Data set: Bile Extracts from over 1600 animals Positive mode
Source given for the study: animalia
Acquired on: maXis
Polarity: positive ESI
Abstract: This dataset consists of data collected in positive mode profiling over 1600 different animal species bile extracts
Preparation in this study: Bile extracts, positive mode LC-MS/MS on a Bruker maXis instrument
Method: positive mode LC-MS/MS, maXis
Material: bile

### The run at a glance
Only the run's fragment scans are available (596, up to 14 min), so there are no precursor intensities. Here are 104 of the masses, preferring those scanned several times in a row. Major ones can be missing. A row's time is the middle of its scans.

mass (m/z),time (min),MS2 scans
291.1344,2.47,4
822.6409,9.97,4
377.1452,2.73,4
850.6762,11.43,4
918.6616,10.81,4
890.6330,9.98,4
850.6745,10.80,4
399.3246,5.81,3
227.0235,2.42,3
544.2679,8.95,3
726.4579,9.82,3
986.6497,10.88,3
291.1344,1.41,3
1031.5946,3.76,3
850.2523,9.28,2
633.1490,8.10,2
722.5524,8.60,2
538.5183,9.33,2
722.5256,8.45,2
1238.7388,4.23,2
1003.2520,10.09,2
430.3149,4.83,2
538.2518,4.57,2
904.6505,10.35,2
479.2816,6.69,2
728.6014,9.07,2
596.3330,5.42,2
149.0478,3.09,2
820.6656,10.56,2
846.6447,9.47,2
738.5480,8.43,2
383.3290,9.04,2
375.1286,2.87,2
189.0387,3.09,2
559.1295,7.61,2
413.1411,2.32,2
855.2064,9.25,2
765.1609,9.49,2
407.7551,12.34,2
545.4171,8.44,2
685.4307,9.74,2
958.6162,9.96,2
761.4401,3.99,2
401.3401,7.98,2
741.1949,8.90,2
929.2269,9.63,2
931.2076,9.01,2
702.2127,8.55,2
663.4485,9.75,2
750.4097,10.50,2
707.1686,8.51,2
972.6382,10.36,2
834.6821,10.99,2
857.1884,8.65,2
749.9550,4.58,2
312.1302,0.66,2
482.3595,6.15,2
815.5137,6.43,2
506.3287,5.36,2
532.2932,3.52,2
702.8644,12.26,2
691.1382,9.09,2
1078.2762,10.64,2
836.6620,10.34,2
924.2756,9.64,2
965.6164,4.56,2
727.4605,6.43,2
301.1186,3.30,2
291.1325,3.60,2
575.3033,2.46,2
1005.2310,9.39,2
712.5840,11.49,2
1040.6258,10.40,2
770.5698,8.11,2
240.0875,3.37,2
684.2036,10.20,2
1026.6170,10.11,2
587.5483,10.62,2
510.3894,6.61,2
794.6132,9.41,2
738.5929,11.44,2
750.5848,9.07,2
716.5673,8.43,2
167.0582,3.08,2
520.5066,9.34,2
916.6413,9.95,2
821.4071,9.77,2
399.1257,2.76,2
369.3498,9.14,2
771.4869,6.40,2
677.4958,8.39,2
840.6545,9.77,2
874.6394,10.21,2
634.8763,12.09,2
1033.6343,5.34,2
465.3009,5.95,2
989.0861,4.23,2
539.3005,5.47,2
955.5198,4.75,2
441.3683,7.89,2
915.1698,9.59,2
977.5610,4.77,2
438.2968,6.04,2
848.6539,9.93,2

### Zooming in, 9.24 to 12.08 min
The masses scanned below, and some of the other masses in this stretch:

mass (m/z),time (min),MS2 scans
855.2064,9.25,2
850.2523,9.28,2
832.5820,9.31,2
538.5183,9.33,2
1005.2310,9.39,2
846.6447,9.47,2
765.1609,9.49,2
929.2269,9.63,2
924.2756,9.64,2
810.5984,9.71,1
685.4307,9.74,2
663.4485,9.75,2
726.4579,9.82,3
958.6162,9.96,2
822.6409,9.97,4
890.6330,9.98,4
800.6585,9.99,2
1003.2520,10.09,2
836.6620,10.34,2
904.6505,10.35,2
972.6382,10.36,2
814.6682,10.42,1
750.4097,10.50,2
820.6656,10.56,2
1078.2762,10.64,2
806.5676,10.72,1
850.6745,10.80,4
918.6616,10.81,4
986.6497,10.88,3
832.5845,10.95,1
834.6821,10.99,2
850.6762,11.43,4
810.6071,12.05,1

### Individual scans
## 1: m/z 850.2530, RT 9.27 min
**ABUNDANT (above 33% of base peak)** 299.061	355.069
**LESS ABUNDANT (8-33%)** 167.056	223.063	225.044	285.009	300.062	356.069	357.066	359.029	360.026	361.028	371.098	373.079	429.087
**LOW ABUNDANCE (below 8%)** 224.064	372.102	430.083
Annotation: Likely siloxane background ion. Estimated probability 0.95.

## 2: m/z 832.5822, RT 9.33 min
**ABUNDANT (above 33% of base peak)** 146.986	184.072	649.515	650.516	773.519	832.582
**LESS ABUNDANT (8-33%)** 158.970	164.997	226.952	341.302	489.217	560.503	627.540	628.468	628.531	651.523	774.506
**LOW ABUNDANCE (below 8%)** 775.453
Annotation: Ion formula probably C46H84NNaO8P+. Estimated probability 0.77. Likely class: Glycerophospholipids.
Fragment ions: 832.582 C46H84NNaO8P+ (precursor); 774.506 C42H74NNaO8P+ (C4H10 lost); 146.986 C4H4O4P+

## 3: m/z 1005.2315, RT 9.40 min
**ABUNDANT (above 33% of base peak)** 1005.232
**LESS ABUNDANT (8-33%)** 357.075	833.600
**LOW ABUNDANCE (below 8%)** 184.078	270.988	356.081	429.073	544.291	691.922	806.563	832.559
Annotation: Likely siloxane background ion. A better scan would help confirm this. Estimated probability 0.90.

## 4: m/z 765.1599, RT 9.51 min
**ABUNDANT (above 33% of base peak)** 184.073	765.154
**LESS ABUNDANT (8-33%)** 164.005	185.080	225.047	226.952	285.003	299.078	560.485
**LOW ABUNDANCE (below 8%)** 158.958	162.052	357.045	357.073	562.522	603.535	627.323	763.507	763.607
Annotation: Likely siloxane background ion. A better scan would help confirm this. Estimated probability 0.93.

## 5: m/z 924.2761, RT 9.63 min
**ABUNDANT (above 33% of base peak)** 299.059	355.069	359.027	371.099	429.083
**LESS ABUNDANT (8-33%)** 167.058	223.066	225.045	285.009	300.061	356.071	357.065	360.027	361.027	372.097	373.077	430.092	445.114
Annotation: Likely siloxane background ion. Estimated probability 0.95.

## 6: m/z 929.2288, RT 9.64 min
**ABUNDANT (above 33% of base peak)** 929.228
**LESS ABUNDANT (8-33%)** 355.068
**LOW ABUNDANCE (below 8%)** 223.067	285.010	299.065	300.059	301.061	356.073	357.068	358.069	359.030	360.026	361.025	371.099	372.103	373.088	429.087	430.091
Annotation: Likely siloxane background ion. Estimated probability 0.95.

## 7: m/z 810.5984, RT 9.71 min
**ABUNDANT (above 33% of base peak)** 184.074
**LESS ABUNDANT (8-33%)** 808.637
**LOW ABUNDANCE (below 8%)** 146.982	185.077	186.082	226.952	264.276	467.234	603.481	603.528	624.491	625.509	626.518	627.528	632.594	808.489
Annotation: Ion C46H85NO8P+, likely [M+H]+ of C46H84NO8P; structure open. Estimated probability 0.93. Likely class: Glycerophospholipids.
Fragment ions: 184.074 C5H15NO4P+

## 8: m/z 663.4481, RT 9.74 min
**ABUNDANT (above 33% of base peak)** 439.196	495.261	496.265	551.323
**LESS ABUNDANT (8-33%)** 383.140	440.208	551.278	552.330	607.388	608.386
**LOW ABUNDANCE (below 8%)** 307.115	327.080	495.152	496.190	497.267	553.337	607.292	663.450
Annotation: Composition C42H64O4P+; not identified further. A better scan would help confirm this.

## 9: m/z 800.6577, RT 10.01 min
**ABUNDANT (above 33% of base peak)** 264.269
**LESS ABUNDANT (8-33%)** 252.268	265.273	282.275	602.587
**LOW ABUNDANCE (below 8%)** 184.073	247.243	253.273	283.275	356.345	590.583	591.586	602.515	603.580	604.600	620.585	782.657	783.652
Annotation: Ion C46H90NO9+, likely [M+H]+ of C46H89NO9; structure open. Estimated probability 0.95.
Fragment ions: 782.657 C46H88NO8+ (H2O lost); 602.587 C40H76NO2+ (C6H14O7 lost); 591.586 C43H75+; 264.269 C18H34N+; 252.268 C17H34N+

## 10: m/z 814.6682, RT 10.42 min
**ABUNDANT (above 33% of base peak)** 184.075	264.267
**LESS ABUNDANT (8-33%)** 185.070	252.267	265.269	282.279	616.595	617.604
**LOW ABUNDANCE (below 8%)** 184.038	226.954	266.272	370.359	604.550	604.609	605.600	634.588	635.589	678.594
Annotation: Level 4: C47H93NO7P+.
Fragment ions: 634.588 C37H81NO4P+ (C10H12O3 lost); 282.279 C18H36NO+; 185.070 C8H11NO4+•; 184.038 C4H11NO5P+

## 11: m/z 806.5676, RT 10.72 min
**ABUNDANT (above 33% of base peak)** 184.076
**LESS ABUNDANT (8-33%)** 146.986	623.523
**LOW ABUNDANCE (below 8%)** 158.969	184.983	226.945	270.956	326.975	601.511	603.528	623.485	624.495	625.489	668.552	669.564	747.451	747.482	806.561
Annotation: Ion C46H81NO8P+, likely [M+H]+ of C46H80NO8P; structure open. Estimated probability 0.98. Likely class: Glycerophospholipids.
Fragment ions: 184.076 C12H10NO+; 158.969 CH4O7P+

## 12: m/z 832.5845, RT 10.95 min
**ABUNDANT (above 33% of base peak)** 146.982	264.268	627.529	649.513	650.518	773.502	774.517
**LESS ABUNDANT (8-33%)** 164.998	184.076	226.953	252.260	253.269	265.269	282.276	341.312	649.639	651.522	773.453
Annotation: Tentatively the lipid PC O-38:5;O (C46H84NO8P, [M+Na]+). Estimated probability 0.56.
Fragment ions: 774.517 C43H76NaO8P+•; 184.076 C12H10NO+; 146.982 C2H5NaO4P+

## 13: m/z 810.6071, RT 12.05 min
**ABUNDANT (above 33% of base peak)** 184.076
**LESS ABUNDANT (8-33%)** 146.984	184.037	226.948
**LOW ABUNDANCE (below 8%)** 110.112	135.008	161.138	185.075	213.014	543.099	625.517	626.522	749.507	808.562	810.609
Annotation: [M+H]+ of PC 38:4, C46H84NO8P. Estimated probability 0.93.
Fragment ions: 810.609 C46H85NO8P+ (precursor); 184.076 C12H10NO+; 184.037 C4H11NO5P+; 146.984 C4H4O4P+

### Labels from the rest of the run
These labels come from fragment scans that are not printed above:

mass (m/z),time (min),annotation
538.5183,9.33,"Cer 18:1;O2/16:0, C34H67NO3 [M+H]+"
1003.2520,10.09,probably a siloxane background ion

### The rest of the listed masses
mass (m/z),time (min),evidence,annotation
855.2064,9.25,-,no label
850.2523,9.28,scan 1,probably a siloxane background ion
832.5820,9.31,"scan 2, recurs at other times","tentatively C46H84NNaO8P+ (perhaps background, or a peak's tail)"
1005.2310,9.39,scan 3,probably a siloxane background ion
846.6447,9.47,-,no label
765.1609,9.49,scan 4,probably a siloxane background ion
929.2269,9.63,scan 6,probably a siloxane background ion
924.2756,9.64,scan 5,probably a siloxane background ion
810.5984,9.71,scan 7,probably C46H84NO8P [M+H]+
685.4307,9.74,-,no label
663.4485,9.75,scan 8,probably C42H64O4P+
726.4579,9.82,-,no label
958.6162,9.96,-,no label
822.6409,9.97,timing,probably [M+Na]+ of the molecule that gives 800.6585 (C46H89NO9)
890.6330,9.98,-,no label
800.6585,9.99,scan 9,probably C46H89NO9 [M+H]+
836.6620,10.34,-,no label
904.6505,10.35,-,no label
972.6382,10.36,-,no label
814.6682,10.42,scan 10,C47H93NO7P+
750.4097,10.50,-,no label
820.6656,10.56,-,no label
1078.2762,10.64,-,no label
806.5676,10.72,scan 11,probably C46H80NO8P [M+H]+
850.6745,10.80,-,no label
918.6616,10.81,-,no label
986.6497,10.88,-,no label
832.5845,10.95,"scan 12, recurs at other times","tentatively PC O-38:5;O, C46H84NO8P [M+Na]+ (perhaps background, or a peak's tail)"
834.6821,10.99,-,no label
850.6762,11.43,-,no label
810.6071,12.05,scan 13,"PC 38:4, C46H84NO8P [M+H]+"

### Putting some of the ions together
- At 9.99 min, 2 masses probably come from one molecule, C46H89NO9: 800.6585 [M+H]+ and 822.6409 [M+Na]+.